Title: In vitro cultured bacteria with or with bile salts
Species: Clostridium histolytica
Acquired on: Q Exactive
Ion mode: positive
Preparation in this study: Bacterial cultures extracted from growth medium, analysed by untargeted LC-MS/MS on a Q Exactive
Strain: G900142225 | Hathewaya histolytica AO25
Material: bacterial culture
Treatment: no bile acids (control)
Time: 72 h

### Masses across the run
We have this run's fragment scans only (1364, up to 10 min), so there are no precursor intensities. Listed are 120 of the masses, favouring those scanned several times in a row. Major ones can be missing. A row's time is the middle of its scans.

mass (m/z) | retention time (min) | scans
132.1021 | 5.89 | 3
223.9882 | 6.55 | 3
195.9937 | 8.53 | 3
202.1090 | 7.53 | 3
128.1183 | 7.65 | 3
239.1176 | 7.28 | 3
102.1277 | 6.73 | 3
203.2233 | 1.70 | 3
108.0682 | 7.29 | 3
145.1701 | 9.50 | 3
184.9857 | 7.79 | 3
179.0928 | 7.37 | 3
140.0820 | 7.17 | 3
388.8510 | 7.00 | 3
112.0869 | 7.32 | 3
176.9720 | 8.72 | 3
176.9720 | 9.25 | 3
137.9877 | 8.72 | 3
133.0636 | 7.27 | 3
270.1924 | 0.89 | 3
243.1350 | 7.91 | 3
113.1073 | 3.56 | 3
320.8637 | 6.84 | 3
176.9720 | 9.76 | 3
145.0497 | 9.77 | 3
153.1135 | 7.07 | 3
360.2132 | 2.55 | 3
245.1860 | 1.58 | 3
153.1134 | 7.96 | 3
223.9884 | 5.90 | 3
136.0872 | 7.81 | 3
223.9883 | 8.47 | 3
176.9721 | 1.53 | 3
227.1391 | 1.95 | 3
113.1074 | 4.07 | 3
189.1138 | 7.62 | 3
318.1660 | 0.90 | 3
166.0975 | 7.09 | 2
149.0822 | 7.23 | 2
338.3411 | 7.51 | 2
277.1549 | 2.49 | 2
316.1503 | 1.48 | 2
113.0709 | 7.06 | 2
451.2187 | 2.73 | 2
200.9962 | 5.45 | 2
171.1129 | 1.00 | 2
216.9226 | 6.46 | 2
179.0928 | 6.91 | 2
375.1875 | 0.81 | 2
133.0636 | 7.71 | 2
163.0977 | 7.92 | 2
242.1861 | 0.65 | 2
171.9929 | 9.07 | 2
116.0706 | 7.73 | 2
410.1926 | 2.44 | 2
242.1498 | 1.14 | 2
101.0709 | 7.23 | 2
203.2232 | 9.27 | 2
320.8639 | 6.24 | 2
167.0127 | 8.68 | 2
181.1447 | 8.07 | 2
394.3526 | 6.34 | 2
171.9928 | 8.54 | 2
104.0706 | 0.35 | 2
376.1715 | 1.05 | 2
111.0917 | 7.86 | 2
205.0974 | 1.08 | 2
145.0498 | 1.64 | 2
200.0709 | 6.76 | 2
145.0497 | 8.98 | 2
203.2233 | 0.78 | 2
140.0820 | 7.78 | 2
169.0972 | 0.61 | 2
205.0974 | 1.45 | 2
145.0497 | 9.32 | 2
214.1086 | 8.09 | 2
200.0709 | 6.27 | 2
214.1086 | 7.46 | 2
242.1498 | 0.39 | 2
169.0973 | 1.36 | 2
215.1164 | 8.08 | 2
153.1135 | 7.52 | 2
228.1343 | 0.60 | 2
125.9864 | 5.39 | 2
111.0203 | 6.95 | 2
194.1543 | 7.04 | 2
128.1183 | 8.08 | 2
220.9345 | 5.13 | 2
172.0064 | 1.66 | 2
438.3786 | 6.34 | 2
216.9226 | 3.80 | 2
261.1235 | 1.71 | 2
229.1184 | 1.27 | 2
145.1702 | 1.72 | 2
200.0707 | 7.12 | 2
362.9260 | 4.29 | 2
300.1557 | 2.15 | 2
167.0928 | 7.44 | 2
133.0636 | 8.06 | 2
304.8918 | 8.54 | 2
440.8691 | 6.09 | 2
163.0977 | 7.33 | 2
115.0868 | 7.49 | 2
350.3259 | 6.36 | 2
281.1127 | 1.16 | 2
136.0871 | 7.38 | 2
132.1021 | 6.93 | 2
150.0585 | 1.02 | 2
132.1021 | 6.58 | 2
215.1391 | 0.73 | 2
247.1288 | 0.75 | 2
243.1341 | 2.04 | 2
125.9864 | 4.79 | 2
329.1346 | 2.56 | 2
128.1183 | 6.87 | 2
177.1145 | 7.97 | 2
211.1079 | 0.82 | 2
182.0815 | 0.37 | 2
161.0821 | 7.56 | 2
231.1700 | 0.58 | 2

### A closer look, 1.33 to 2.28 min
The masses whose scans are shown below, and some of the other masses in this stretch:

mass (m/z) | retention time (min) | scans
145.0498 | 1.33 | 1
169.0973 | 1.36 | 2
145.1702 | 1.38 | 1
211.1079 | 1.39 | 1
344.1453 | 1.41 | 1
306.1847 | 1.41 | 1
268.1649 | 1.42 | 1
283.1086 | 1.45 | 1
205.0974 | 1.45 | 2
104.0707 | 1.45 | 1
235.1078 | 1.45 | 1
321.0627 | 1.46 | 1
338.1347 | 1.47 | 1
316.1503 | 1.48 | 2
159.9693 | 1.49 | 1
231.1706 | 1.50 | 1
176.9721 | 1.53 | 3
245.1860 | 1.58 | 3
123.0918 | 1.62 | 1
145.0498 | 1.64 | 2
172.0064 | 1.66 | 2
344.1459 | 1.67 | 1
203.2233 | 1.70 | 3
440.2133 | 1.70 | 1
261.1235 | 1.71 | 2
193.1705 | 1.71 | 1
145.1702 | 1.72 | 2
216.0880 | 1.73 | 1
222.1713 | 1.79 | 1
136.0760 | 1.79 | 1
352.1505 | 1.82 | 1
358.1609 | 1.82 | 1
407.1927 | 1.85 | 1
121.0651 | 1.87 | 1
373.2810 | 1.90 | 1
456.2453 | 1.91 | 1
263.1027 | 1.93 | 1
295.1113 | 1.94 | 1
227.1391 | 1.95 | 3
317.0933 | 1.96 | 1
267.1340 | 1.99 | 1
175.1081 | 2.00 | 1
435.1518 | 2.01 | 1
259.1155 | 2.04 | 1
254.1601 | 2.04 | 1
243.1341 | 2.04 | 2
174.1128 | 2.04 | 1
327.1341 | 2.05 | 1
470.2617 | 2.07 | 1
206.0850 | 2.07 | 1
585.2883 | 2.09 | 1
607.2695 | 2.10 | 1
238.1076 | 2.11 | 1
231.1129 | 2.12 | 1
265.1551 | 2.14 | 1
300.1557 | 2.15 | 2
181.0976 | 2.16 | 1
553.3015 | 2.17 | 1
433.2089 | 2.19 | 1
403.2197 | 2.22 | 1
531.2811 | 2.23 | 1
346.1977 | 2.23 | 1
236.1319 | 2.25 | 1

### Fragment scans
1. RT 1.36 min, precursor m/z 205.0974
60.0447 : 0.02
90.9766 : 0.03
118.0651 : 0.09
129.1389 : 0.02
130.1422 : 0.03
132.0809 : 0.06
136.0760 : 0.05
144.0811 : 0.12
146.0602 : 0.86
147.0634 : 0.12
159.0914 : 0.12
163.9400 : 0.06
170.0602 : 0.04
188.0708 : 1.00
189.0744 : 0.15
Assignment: Neutral formula C11H12N2O2 ([M+H]+); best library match Tryptophan, SMILES NC(Cc1c[nH]c2ccccc12)C(=O)O. Alternative with the same formula: O=C(O)CNCc1c[nH]c2ccccc12.
Peak formulas, by exact mass:
- 188.0708 = C11H10NO2+ loss of NH3
- 170.0602 = C11H8NO+ loss of H2O + NH3
- 159.0914 = C10H11N2+ loss of CH2O2
- 146.0602 = C9H8NO+ loss of C2H5NO
- 144.0811 = C10H10N+ loss of CH3NO2
- 132.0809 = C9H10N+ loss of C2H3NO2
- 118.0651 = C8H8N+ loss of C3H5NO2

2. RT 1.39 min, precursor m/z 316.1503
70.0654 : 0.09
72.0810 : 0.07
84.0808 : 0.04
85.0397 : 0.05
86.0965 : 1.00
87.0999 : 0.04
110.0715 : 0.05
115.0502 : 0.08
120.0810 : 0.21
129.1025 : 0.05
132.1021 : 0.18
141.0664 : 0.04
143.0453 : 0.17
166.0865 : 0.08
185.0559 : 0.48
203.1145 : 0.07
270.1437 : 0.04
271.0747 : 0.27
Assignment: C13H22N3O6+; most likely C13H21N3O6 as [M+H]+. No structure assigned. Confidence 0.94. Class: Carboxylic acids and derivatives.
Peak formulas, by exact mass:
- 185.0559 = C7H9N2O4+
- 166.0865 = C9H12NO2+
- 143.0453 = C5H7N2O3+
- 141.0664 = C6H9N2O2+
- 132.1021 = C6H14NO2+
- 129.1025 = C6H13N2O+
- 120.0810 = C8H10N+
- 115.0502 = C4H7N2O2+
- 110.0715 = C5H8N3+
- 86.0965 = C5H12N+
- 85.0397 = C3H5N2O+
- 72.0810 = C4H10N+
- 70.0654 = C4H8N+

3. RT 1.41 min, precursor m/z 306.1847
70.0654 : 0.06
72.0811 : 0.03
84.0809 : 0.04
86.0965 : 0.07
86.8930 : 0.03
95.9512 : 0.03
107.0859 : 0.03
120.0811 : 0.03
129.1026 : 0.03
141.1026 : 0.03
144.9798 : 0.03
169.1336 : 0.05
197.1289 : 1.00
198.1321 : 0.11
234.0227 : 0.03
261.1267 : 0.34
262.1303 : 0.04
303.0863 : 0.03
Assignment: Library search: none. Ranked ion formulas (unconfirmed): C13H28N3O3S+ 0.73. Top candidate: [M+H]+ of C13H27N3O3S. Assuming C13H28N3O3S+: peaks explained: 261.1267 C11H21N2O3S+, 197.1289 C10H17N2O2+, 169.1336 C9H17N2O+, 86.0965 C5H12N+, 84.0809 C5H10N+, 70.0654 C4H8N+. Precursor loses C2H7N to 261.1267.

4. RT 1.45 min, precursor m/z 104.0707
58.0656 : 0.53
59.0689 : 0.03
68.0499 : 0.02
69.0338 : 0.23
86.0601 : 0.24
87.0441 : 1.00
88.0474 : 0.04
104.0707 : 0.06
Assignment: C4H10NO2+; most likely C4H9NO2 as [M+H]+. No structure assigned. Confidence 0.99.
Candidates for C4H9NO2 [M+H]+, with the chance of each:
- gamma-Aminobutyric acid, NCCCC(=O)O: 0.19
- other: 0.81
Peak formulas, by exact mass:
- 104.0707 = precursor
- 87.0441 = C4H7O2+ loss of NH3
- 86.0601 = C4H8NO+ loss of H2O
- 69.0338 = C4H5O+ loss of H2O + NH3
- 58.0656 = C3H8N+ loss of CH2O2

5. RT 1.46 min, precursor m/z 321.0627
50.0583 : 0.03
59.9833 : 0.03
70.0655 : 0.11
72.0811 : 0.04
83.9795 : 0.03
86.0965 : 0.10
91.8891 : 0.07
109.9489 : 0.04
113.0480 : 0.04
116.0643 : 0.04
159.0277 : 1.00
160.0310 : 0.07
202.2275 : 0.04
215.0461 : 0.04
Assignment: [M+Na]+ of C11H14N4O4S; a weak lead is 5'-Methylthioinosine, CSCC1OC(n2cnc3c(=O)[nH]cnc32)C(O)C1O or something close to it. Confidence 0.54.
Candidates for C11H14N4O4S [M+Na]+, with the chance of each:
- 5'-Methylthioinosine, CSCC1OC(n2cnc3c(=O)[nH]cnc32)C(O)C1O: 0.23
- CC1(n2cnc3c(=O)[nH]cnc32)OC(CO)C(O)C1S: 0.06
- other: 0.71
Peak formulas, by exact mass:
- 159.0277 = C5H4N4NaO+
- 86.0965 = C5H12N+
- 70.0655 = C4H8N+

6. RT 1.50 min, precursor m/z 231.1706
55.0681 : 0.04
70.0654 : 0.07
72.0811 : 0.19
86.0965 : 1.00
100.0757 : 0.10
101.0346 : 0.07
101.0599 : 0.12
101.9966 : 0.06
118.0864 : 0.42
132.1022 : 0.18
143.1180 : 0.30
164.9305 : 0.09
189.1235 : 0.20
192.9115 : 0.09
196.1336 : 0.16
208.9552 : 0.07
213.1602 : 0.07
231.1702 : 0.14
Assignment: C11H23N2O3+; most likely C11H22N2O3 as [M+H]+. No structure assigned. Confidence 0.95. Class: Carboxylic acids and derivatives.
Peak formulas, by exact mass:
- 231.1702 = precursor
- 213.1602 = C11H21N2O2+ loss of H2O
- 196.1336 = C11H18NO2+ loss of H2O + NH3
- 189.1235 = C8H17N2O3+ loss of C3H6
- 143.1180 = C7H15N2O+ loss of C4H8O2
- 132.1022 = C6H14NO2+ loss of C5H9NO
- 118.0864 = C5H12NO2+
- 101.0599 = C5H9O2+
- 101.0346 = C3H5N2O2+
- 100.0757 = C5H10NO+
- 86.0965 = C5H12N+
- 72.0811 = C4H10N+
- 70.0654 = C4H8N+

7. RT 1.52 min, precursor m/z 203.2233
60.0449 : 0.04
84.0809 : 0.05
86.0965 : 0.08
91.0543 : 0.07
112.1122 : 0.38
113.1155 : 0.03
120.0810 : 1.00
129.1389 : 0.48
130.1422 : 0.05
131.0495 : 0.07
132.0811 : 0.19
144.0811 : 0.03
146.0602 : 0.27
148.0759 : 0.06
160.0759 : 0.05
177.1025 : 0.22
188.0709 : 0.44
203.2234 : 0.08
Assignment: Likely Spermine, NCCCNCCCCNCCCN (C10H26N4, [M+H]+). Much of the strong signal is not assigned to this ion.

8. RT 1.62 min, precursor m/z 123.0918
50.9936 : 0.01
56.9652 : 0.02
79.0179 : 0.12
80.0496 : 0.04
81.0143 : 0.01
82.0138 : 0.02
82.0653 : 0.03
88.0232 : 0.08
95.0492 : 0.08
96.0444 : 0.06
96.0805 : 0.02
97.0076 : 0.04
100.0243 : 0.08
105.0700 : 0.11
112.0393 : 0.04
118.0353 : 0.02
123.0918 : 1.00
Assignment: Best ion formula, uncertain: C7H11N2+. This spectrum alone may not be enough to confirm it.

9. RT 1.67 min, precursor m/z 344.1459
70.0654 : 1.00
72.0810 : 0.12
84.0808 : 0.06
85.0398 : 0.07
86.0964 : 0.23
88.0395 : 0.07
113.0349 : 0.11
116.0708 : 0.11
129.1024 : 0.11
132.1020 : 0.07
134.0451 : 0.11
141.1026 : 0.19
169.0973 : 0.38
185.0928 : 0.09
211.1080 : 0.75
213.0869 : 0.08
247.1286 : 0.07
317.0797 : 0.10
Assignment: C14H22N3O7+; most likely C14H21N3O7 as [M+H]+. No structure assigned. Confidence 0.80.
Peak formulas, by exact mass:
- 247.1286 = C10H19N2O5+ loss of C4H3NO2
- 213.0869 = C9H13N2O4+
- 211.1080 = C10H15N2O3+
- 185.0928 = C8H13N2O3+
- 169.0973 = C8H13N2O2+
- 141.1026 = C7H13N2O+
- 134.0451 = C4H8NO4+
- 132.1020 = C6H14NO2+
- 129.1024 = C6H13N2O+
- 116.0708 = C5H10NO2+
- 113.0349 = C4H5N2O2+
- 88.0395 = C3H6NO2+
- 86.0964 = C5H12N+
- 85.0398 = C3H5N2O+
- 84.0808 = C5H10N+
- 72.0810 = C4H10N+
- 70.0654 = C4H8N+

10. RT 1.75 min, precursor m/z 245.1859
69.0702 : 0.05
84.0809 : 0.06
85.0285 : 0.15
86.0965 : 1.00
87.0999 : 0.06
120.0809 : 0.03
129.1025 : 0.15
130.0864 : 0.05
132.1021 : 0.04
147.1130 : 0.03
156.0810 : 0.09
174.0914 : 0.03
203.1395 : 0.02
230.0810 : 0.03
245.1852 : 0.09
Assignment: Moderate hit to Leucylleucine, CC(C)CC(N)C(=O)NC(CC(C)C)C(=O)O; C12H24N2O3 as [M+H]+. The formula is firmer than the structure. The spectrum does not separate it from H-Leu-Ile-OH (CCC(C)C(NC(=O)C(N)CC(C)C)C(=O)O).
Peak formulas, by exact mass:
- 245.1852 = precursor
- 132.1021 = C6H14NO2+
- 129.1025 = C6H13N2O+
- 120.0809 = C8H10N+
- 86.0965 = C5H12N+
- 84.0809 = C5H10N+

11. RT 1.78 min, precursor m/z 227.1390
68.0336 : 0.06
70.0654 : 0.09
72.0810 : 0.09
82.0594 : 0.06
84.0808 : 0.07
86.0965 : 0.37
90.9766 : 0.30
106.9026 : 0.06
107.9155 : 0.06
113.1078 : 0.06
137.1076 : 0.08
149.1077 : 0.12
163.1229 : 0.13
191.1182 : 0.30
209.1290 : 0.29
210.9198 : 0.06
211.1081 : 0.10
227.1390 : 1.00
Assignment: Composition C11H19N2O3+; not identified further. Confidence 0.94.
Peak formulas, by exact mass:
- 227.1390 = precursor
- 211.1081 = C10H15N2O3+ loss of CH4
- 209.1290 = C11H17N2O2+ loss of H2O
- 191.1182 = C11H15N2O+ loss of 2 H2O
- 163.1229 = C10H15N2+ loss of CH2O2 + H2O
- 149.1077 = C9H13N2+ loss of C2H6O3
- 137.1076 = C8H13N2+ loss of C3H6O3
- 113.1078 = C6H13N2+
- 86.0965 = C5H12N+
- 84.0808 = C5H10N+
- 72.0810 = C4H10N+
- 70.0654 = C4H8N+

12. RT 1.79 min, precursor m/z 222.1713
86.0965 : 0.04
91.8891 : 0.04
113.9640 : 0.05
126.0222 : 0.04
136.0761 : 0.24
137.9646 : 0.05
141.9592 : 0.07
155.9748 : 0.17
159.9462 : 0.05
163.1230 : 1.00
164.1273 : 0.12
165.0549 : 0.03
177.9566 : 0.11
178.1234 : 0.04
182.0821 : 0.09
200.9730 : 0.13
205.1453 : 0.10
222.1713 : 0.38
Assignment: C11H20N5+; most likely C11H19N5 as [M+H]+. No structure assigned. Confidence 0.84.
Peak formulas, by exact mass:
- 222.1713 = precursor
- 205.1453 = C11H17N4+ loss of NH3
- 163.1230 = C10H15N2+ loss of CH5N3

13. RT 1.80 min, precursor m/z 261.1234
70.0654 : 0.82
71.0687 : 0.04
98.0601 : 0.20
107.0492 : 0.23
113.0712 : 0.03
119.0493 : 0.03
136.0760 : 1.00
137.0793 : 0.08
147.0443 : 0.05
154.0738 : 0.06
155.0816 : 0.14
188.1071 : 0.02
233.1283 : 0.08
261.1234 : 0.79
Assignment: cyclo(tyrosyl-prolyl), C14H16N2O3, [M+H]+, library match (level 2). SMILES O=C1C(Cc2ccc(O)cc2)N=C(O)C2CCCN12. Belongs to Organic acids and derivatives > Carboxylic acids and derivatives.
Peak formulas, by exact mass:
- 261.1234 = precursor
- 233.1283 = C13H17N2O2+ loss of CO
- 188.1071 = C12H14NO+ loss of C2H3NO2
- 155.0816 = C7H11N2O2+ (*C1N=C(O)C2CCCN2C1=O)
- 147.0443 = C9H7O2+
- 136.0760 = C8H10NO+ tyrosine immonium
- 119.0493 = C8H7O+
- 113.0712 = C5H9N2O+
- 107.0492 = C7H7O+ hydroxybenzyl
- 98.0601 = C5H8NO+
- 70.0654 = C4H8N+ pyrrolinium (proline/pyrrolidine immonium)

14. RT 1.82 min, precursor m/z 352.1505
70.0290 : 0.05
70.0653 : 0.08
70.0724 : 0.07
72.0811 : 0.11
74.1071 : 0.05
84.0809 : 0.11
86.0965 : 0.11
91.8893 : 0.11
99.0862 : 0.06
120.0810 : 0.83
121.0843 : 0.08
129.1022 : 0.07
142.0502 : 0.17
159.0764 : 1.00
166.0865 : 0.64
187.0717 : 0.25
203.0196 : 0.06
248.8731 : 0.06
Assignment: [M+H]+ of C16H21N3O6; a weak lead is Asp-Ala-Phe, CC(NC(=O)C(N)CC(=O)O)C(=O)NC(Cc1ccccc1)C(=O)O or something close to it. Confidence 0.66. Class: Polypeptides.
Peak formulas, by exact mass:
- 187.0717 = C7H11N2O4+
- 166.0865 = C9H12NO2+
- 159.0764 = C6H11N2O3+
- 142.0502 = C6H8NO3+
- 129.1022 = C6H13N2O+
- 120.0810 = C8H10N+
- 86.0965 = C5H12N+
- 84.0809 = C5H10N+
- 72.0811 = C4H10N+
- 70.0653 = C4H8N+
- 70.0290 = C3H4NO+

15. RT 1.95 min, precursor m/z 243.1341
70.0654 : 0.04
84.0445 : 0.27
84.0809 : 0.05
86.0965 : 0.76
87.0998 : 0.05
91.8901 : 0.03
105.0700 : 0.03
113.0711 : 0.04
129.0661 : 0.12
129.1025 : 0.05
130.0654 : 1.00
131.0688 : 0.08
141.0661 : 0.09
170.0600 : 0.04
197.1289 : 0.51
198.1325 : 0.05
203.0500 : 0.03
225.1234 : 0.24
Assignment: [M+H]+ of C11H18N2O4; a weak lead is CC(C)CC1NC(=O)C(CCC(=O)O)NC1=O or something close to it. Confidence 0.50.
Candidates for C11H18N2O4 [M+H]+, with the chance of each:
- CC(C)CC1NC(=O)C(CCC(=O)O)NC1=O: 0.36
- other: 0.64
Peak formulas, by exact mass:
- 225.1234 = C11H17N2O3+ loss of H2O
- 197.1289 = C10H17N2O2+ loss of CH2O2
- 141.0661 = C6H9N2O2+
- 130.0654 = C9H8N+
- 129.1025 = C6H13N2O+
- 129.0661 = C5H9N2O2+
- 113.0711 = C5H9N2O+
- 86.0965 = C5H12N+
- 84.0809 = C5H10N+
- 84.0445 = C4H6NO+
- 70.0654 = C4H8N+

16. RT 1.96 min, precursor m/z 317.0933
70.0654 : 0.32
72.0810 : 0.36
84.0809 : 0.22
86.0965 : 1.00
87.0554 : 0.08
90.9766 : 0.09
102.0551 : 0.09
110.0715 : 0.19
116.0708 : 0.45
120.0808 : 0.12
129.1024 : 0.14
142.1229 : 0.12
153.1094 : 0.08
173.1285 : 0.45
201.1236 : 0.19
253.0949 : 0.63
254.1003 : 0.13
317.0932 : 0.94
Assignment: C14H18N2NaO3S+; most likely C14H18N2O3S as [M+Na]+. No structure assigned. Confidence 0.89. Class: Carboxylic acids and derivatives. Another ion of the same compound would help confirm this.
Peak formulas, by exact mass:
- 317.0932 = precursor
- 253.0949 = C13H14N2NaO2+ loss of CH4OS
- 142.1229 = C8H16NO+
- 129.1024 = C6H13N2O+
- 120.0808 = C8H10N+
- 116.0708 = C5H10NO2+
- 102.0551 = C4H8NO2+
- 87.0554 = C3H7N2O+
- 86.0965 = C5H12N+
- 84.0809 = C5H10N+
- 72.0810 = C4H10N+
- 70.0654 = C4H8N+

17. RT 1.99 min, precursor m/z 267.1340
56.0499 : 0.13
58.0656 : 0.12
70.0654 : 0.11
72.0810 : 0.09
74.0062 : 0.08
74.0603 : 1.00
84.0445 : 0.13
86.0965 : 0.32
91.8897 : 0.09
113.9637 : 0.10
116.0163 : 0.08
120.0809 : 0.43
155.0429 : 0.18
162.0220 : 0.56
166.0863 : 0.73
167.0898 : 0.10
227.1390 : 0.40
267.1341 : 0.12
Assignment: [M+H]+ of C13H18N2O4; a weak lead is H-Thr-Phe-OH, CC(O)C(N)C(=O)NC(Cc1ccccc1)C(=O)O or something close to it. Confidence 0.63. Class: Carboxylic acids and derivatives.
Peak formulas, by exact mass:
- 267.1341 = precursor
- 166.0863 = C9H12NO2+
- 120.0809 = C8H10N+
- 86.0965 = C5H12N+
- 84.0445 = C4H6NO+
- 74.0603 = C3H8NO+
- 72.0810 = C4H10N+
- 70.0654 = C4H8N+
- 58.0656 = C3H8N+
- 56.0499 = C3H6N+

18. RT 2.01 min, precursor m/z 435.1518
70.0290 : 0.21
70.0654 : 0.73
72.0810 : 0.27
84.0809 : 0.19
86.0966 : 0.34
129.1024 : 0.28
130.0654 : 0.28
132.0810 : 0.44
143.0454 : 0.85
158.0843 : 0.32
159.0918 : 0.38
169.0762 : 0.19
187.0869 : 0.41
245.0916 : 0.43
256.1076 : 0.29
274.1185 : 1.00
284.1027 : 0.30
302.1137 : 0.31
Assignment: [M+H]+ of C19H22N4O8; a weak lead is NC(CC(=O)O)C(=O)NC(Cc1c[nH]c2ccccc12)C(=O)NC(CC(=O)O)C(=O)O or something close to it. Confidence 0.59. Class: Polypeptides.
Peak formulas, by exact mass:
- 302.1137 = C15H16N3O4+
- 284.1027 = C15H14N3O3+
- 274.1185 = C14H16N3O3+
- 256.1076 = C14H14N3O2+
- 245.0916 = C13H13N2O3+
- 187.0869 = C11H11N2O+
- 169.0762 = C11H9N2+
- 159.0918 = C10H11N2+
- 158.0843 = C10H10N2+•
- 143.0454 = C5H7N2O3+
- 132.0810 = C9H10N+
- 130.0654 = C9H8N+
- 129.1024 = C6H13N2O+
- 86.0966 = C5H12N+
- 84.0809 = C5H10N+
- 72.0810 = C4H10N+
- 70.0654 = C4H8N+
- 70.0290 = C3H4NO+

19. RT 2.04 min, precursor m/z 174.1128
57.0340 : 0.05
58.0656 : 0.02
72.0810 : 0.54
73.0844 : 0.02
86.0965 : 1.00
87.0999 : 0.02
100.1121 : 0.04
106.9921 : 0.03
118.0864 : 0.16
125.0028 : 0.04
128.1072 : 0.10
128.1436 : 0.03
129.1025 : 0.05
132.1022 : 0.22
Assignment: C8H16NO3+; most likely C8H15NO3 as [M+H]+. No structure assigned. Confidence 0.93. Class: Carboxylic acids and derivatives.
Peak formulas, by exact mass:
- 132.1022 = C6H14NO2+ loss of C2H2O
- 128.1072 = C7H14NO+ loss of CH2O2
- 118.0864 = C5H12NO2+ loss of C3H4O
- 86.0965 = C5H12N+ loss of C3H4O3
- 72.0810 = C4H10N+
- 57.0340 = C3H5O+

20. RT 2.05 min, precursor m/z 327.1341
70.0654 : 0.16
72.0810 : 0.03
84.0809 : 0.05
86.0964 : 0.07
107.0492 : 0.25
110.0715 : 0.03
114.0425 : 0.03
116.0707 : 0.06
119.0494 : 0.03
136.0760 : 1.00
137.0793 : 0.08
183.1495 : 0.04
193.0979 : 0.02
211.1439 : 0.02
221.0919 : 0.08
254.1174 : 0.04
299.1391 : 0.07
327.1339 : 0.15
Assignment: Composition C18H19N2O4+; not identified further. Confidence 1.00. Class: Carboxylic acids and derivatives.
Peak formulas, by exact mass:
- 327.1339 = precursor
- 299.1391 = C17H19N2O3+ loss of CO
- 254.1174 = C16H16NO2+ loss of C2H3NO2
- 221.0919 = C11H13N2O3+
- 136.0760 = C8H10NO+
- 116.0707 = C5H10NO2+
- 107.0492 = C7H7O+
- 86.0964 = C5H12N+
- 84.0809 = C5H10N+
- 70.0654 = C4H8N+

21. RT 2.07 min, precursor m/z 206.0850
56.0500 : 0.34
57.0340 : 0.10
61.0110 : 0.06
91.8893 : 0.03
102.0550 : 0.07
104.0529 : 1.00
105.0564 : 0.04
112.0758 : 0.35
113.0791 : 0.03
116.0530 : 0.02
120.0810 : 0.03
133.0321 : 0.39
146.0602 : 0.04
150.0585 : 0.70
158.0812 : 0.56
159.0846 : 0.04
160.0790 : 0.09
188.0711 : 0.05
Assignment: [M+H]+ of C8H15NO3S; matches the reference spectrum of CCC(=O)NC(CCSC)C(=O)O.
Peak formulas, by exact mass:
- 160.0790 = C7H14NOS+ loss of CH2O2
- 158.0812 = C7H12NO3+ loss of CH4S
- 150.0585 = C5H12NO2S+ (*NC(CCSC)C(=O)O)
- 133.0321 = C5H9O2S+ (*C(CCSC)C(=O)O)
- 112.0758 = C6H10NO+ loss of C2H6O2S
- 104.0529 = C4H10NS+
- 102.0550 = C4H8NO2+
- 61.0110 = C2H5S+
- 57.0340 = C3H5O+
- 56.0500 = C3H6N+

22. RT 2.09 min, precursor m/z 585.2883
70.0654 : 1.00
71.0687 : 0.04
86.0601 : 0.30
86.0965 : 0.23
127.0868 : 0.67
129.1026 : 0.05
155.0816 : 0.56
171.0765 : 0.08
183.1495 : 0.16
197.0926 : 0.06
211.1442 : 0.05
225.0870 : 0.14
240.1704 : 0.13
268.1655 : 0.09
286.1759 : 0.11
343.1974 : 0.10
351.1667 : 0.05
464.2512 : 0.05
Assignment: C25H41N6O10+; most likely C25H40N6O10 as [M+H]+. No structure assigned. Confidence 0.94. Class: Polypeptides.
Peak formulas, by exact mass:
- 286.1759 = C13H24N3O4+
- 268.1655 = C13H22N3O3+
- 240.1704 = C12H22N3O2+
- 225.0870 = C10H13N2O4+
- 211.1442 = C11H19N2O2+
- 197.0926 = C9H13N2O3+
- 183.1495 = C10H19N2O+
- 171.0765 = C7H11N2O3+
- 155.0816 = C7H11N2O2+
- 129.1026 = C6H13N2O+
- 127.0868 = C6H11N2O+
- 86.0965 = C5H12N+
- 86.0601 = C4H8NO+
- 70.0654 = C4H8N+

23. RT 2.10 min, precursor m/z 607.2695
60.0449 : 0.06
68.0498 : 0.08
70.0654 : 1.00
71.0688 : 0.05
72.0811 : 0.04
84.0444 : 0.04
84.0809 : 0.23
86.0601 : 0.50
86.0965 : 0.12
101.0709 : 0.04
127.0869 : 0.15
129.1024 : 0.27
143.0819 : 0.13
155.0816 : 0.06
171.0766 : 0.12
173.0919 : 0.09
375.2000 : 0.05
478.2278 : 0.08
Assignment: Comes out with scan 22, and together they fit one molecule, C25H40N6O10, as [M+H]+ there and [M+Na]+ here. That would make the ion C25H40N6NaO10+.
Peak formulas, by exact mass:
- 478.2278 = C20H33N5NaO7+
- 173.0919 = C7H13N2O3+
- 171.0766 = C7H11N2O3+
- 155.0816 = C7H11N2O2+
- 143.0819 = C6H11N2O2+
- 129.1024 = C6H13N2O+
- 127.0869 = C6H11N2O+
- 101.0709 = C4H9N2O+
- 86.0965 = C5H12N+
- 86.0601 = C4H8NO+
- 84.0809 = C5H10N+
- 84.0444 = C4H6NO+
- 72.0811 = C4H10N+
- 70.0654 = C4H8N+
- 68.0498 = C4H6N+
- 60.0449 = C2H6NO+

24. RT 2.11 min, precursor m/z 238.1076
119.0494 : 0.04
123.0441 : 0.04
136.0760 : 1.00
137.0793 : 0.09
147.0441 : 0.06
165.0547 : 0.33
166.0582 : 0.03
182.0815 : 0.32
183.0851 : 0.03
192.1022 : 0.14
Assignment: C12H15NO4, [M+H]+, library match (level 2). SMILES CCC(=O)NC(Cc1ccc(O)cc1)C(=O)O.
Peak formulas, by exact mass:
- 192.1022 = C11H14NO2+ loss of CH2O2
- 182.0815 = C9H12NO3+ (*NC(Cc1ccc(O)cc1)C(=O)O)
- 165.0547 = C9H9O3+ (*C(Cc1ccc(O)cc1)C(=O)O)
- 147.0441 = C9H7O2+ loss of C3H9NO2
- 136.0760 = C8H10NO+ tyrosine immonium
- 123.0441 = C7H7O2+
- 119.0494 = C8H7O+

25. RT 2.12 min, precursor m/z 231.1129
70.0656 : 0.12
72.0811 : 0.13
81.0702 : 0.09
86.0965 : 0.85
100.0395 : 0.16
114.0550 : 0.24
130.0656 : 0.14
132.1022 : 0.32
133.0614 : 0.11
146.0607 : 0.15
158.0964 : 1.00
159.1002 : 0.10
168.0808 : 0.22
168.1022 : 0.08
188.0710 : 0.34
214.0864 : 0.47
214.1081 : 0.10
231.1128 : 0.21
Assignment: Likely Tetrahydroharman-3-carboxylic acid, CC1NC(C(=O)O)Cc2c1[nH]c1ccccc21 (C13H14N2O2, [M+H]+). Confidence 0.88. Class: Harmala alkaloids.
Candidates for C13H14N2O2 [M+H]+, with the chance of each:
- Tetrahydroharman-3-carboxylic acid, CC1NC(C(=O)O)Cc2c1[nH]c1ccccc21: 0.88
- other: 0.12
Peak formulas, by exact mass:
- 231.1128 = precursor
- 214.0864 = C13H12NO2+ loss of NH3
- 188.0710 = C11H10NO2+ loss of C2H5N
- 168.0808 = C12H10N+ loss of CH5NO2
- 158.0964 = C11H12N+ loss of C2H3NO2
- 146.0607 = C9H8NO+ loss of C4H7NO
- 130.0656 = C9H8N+ indolylmethyl (quinolinium)
- 114.0550 = C5H8NO2+
- 100.0395 = C4H6NO2+
- 81.0702 = C6H9+
- 72.0811 = C4H10N+
- 70.0656 = C4H8N+

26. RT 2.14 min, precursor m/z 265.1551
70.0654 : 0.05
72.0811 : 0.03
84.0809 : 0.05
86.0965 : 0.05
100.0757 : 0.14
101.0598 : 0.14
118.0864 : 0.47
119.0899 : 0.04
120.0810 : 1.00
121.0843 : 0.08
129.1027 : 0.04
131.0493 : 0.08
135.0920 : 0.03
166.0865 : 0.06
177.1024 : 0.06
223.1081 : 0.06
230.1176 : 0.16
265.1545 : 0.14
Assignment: C14H21N2O3+; most likely C14H20N2O3 as [M+H]+. No structure assigned. Confidence 0.96. Class: Carboxylic acids and derivatives.
Peak formulas, by exact mass:
- 265.1545 = precursor
- 230.1176 = C14H16NO2+ loss of H2O + NH3
- 223.1081 = C11H15N2O3+ loss of C3H6
- 177.1024 = C10H13N2O+ loss of C4H8O2
- 166.0865 = C9H12NO2+ loss of C5H9NO
- 131.0493 = C9H7O+
- 120.0810 = C8H10N+
- 118.0864 = C5H12NO2+
- 101.0598 = C5H9O2+
- 100.0757 = C5H10NO+
- 86.0965 = C5H12N+
- 84.0809 = C5H10N+
- 70.0654 = C4H8N+

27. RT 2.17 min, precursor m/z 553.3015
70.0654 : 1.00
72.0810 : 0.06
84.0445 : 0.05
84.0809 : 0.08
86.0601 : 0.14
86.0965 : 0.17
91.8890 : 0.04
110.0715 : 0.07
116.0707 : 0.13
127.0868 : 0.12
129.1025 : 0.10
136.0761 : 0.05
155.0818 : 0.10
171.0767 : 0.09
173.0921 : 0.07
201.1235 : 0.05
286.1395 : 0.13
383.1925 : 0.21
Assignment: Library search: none. Ranked ion formulas (unconfirmed): C30H41N4O6+ 0.08. By mass alone: 173.0921 C7H13N2O3+, 171.0767 C7H11N2O3+, 155.0818 C7H11N2O2+, 129.1025 C6H13N2O+, 127.0868 C6H11N2O+, 116.0707 C5H10NO2+, 110.0715 C5H8N3+, 86.0965 C5H12N+, 86.0601 C4H8NO+, 84.0809 C5H10N+, 72.0810 C4H10N+, 70.0654 C4H8N+.

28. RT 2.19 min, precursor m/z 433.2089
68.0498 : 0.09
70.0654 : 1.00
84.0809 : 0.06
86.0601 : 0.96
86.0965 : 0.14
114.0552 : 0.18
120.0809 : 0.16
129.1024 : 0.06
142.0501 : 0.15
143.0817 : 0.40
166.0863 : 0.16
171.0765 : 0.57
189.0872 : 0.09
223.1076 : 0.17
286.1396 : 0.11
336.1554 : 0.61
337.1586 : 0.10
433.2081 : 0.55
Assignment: C21H29N4O6+; most likely C21H28N4O6 as [M+H]+. No structure assigned. Confidence 1.00.
Candidates for C21H28N4O6 [M+H]+, with the chance of each:
- O=C(CNC(=O)C1CC(O)CN1C(=O)C1CCCN1)NC(Cc1ccccc1)C(=O)O (in silico): 0.21
- other: 0.79
Peak formulas, by exact mass:
- 433.2081 = precursor
- 336.1554 = C16H22N3O5+ loss of C5H7NO
- 286.1396 = C12H20N3O5+
- 223.1076 = C11H15N2O3+
- 189.0872 = C7H13N2O4+
- 171.0765 = C7H11N2O3+
- 166.0863 = C9H12NO2+
- 143.0817 = C6H11N2O2+
- 142.0501 = C6H8NO3+
- 129.1024 = C6H13N2O+
- 120.0809 = C8H10N+
- 114.0552 = C5H8NO2+
- 86.0965 = C5H12N+
- 86.0601 = C4H8NO+
- 84.0809 = C5H10N+
- 70.0654 = C4H8N+
- 68.0498 = C4H6N+

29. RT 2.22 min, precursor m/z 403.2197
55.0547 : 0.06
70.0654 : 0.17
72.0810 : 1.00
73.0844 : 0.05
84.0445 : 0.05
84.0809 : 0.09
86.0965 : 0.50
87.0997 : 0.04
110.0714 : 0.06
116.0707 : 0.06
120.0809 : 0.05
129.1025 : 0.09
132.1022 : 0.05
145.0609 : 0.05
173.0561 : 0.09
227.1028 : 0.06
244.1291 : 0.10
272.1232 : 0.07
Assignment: C17H31N4O7+; most likely C17H30N4O7 as [M+H]+. No structure assigned. Confidence 0.95.
Peak formulas, by exact mass:
- 272.1232 = C11H18N3O5+
- 244.1291 = C10H18N3O4+
- 227.1028 = C10H15N2O4+
- 173.0561 = C6H9N2O4+
- 145.0609 = C5H9N2O3+
- 132.1022 = C6H14NO2+
- 129.1025 = C6H13N2O+
- 120.0809 = C8H10N+
- 116.0707 = C5H10NO2+
- 110.0714 = C5H8N3+
- 86.0965 = C5H12N+
- 84.0809 = C5H10N+
- 84.0445 = C4H6NO+
- 72.0810 = C4H10N+
- 70.0654 = C4H8N+
- 55.0547 = C4H7+

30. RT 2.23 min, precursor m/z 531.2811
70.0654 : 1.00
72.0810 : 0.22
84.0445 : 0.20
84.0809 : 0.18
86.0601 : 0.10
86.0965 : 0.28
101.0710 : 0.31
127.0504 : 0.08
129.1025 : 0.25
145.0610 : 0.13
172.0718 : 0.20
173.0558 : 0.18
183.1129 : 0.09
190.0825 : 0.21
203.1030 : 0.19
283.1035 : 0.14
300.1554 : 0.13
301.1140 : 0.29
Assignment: Best ion formula, uncertain: C27H39N4O7+. Confidence 0.55.
Peak formulas, by exact mass:
- 301.1140 = C11H17N4O6+
- 300.1554 = C13H22N3O5+
- 283.1035 = C11H15N4O5+
- 203.1030 = C8H15N2O4+
- 190.0825 = C6H12N3O4+
- 183.1129 = C9H15N2O2+
- 173.0558 = C6H9N2O4+
- 172.0718 = C6H10N3O3+
- 145.0610 = C5H9N2O3+
- 129.1025 = C6H13N2O+
- 127.0504 = C5H7N2O2+
- 101.0710 = C4H9N2O+
- 86.0965 = C5H12N+
- 86.0601 = C4H8NO+
- 84.0809 = C5H10N+
- 84.0445 = C4H6NO+
- 72.0810 = C4H10N+
- 70.0654 = C4H8N+

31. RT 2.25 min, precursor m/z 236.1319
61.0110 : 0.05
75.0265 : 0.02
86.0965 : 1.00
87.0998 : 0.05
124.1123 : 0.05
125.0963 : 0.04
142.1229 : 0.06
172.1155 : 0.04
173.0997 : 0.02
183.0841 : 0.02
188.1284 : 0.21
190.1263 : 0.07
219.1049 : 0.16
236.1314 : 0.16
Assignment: C10H22NO3S+; most likely C10H21NO3S as [M+H]+. No structure assigned. Confidence 0.98. Class: Carboxylic acids and derivatives.
Peak formulas, by exact mass:
- 236.1314 = precursor
- 219.1049 = C10H19O3S+ loss of NH3
- 190.1263 = C9H20NOS+ loss of CH2O2
- 188.1284 = C9H18NO3+ loss of CH4S
- 172.1155 = C9H18NS+ loss of CH2O2 + H2O
- 142.1229 = C8H16NO+ loss of C2H6O2S
- 124.1123 = C8H14N+
- 86.0965 = C5H12N+
- 61.0110 = C2H5S+

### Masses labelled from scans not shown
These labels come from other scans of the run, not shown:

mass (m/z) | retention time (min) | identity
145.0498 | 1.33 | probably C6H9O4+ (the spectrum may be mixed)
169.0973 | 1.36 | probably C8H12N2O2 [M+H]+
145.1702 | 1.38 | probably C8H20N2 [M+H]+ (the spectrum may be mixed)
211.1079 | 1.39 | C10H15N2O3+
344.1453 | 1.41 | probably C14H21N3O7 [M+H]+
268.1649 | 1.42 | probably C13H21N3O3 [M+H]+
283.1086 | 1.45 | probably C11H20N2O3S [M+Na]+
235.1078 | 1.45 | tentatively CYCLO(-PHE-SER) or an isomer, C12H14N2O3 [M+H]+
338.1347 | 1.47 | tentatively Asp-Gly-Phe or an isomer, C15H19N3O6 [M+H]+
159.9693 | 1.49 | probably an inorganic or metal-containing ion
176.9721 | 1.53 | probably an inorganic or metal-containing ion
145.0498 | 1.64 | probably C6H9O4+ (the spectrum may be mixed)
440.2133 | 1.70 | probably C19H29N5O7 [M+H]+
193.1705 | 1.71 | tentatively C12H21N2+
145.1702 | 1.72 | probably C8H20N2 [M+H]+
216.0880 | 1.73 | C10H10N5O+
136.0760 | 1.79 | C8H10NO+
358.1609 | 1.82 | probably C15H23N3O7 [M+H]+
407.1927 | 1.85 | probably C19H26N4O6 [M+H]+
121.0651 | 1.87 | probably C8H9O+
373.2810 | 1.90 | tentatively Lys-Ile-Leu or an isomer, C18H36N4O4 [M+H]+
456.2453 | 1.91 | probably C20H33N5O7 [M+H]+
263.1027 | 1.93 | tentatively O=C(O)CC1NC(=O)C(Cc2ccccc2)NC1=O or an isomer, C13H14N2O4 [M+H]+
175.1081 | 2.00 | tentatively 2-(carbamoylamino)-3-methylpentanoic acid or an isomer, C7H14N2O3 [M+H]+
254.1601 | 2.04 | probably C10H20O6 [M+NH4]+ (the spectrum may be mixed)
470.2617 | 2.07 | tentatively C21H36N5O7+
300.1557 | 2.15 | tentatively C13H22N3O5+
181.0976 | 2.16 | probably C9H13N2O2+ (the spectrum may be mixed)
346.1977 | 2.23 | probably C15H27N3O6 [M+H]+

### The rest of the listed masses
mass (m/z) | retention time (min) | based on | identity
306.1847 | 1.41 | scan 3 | not assigned
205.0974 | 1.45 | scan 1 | putatively Tryptophan or an isomer, C11H12N2O2 [M+H]+
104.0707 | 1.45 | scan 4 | probably C4H9NO2 [M+H]+
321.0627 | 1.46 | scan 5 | tentatively 5'-Methylthioinosine or an isomer, C11H14N4O4S [M+Na]+
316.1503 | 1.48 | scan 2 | probably C13H21N3O6 [M+H]+
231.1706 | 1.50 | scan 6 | probably C11H22N2O3 [M+H]+
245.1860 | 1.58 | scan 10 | tentatively Leucylleucine or an isomer, C12H24N2O3 [M+H]+
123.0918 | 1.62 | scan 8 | tentatively C7H11N2+
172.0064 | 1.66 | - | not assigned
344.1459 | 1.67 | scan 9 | probably C14H21N3O7 [M+H]+
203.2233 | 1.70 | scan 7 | likely Spermine, C10H26N4 [M+H]+ (the spectrum may be mixed)
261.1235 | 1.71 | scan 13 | putatively cyclo(tyrosyl-prolyl), C14H16N2O3 [M+H]+
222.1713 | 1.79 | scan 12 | probably C11H19N5 [M+H]+
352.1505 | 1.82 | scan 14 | tentatively Asp-Ala-Phe or an isomer, C16H21N3O6 [M+H]+
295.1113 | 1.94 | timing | probably [M+H]+ of the molecule that gives 317.0933 (C14H18N2O3S)
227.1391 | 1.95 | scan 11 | C11H19N2O3+
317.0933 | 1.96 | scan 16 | probably C14H18N2O3S [M+Na]+
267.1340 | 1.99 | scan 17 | tentatively H-Thr-Phe-OH or an isomer, C13H18N2O4 [M+H]+
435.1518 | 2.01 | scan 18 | tentatively NC(CC(=O)O)C(=O)NC(Cc1c[nH]c2ccccc12)C(=O)NC(CC(=O)O)C(=O)O or an isomer, C19H22N4O8 [M+H]+
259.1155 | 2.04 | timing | probably [M+Na]+ of the molecule that gives 254.1601 (C10H20O6)
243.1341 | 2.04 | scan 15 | tentatively CC(C)CC1NC(=O)C(CCC(=O)O)NC1=O or an isomer, C11H18N2O4 [M+H]+
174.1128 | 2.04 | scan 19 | probably C8H15NO3 [M+H]+
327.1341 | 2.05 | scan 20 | C18H19N2O4+
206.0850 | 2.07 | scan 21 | putatively CCC(=O)NC(CCSC)C(=O)O, C8H15NO3S [M+H]+
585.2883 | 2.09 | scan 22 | probably C25H40N6O10 [M+H]+
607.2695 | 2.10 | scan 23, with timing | probably [M+Na]+ of the molecule that gives 585.2883 (C25H40N6O10)
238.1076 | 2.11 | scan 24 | putatively CCC(=O)NC(Cc1ccc(O)cc1)C(=O)O, C12H15NO4 [M+H]+
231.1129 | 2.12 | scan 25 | likely Tetrahydroharman-3-carboxylic acid, C13H14N2O2 [M+H]+
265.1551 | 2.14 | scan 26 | probably C14H20N2O3 [M+H]+
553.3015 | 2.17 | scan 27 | not assigned
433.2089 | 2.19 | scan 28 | probably C21H28N4O6 [M+H]+
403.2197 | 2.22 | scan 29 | probably C17H30N4O7 [M+H]+
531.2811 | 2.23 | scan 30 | tentatively C27H39N4O7+
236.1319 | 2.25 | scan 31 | probably C10H21NO3S [M+H]+

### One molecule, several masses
- At 1.96 min, 2 masses probably come from one molecule, C14H18N2O3S: 317.0933 [M+Na]+ and 295.1113 [M+H]+.
- At 2.04 min, 2 masses probably come from one molecule, C10H20O6: 254.1601 [M+NH4]+ and 259.1155 [M+Na]+.
- At 2.09 min, 2 masses probably come from one molecule, C25H40N6O10: 585.2883 [M+H]+ and 607.2695 [M+Na]+.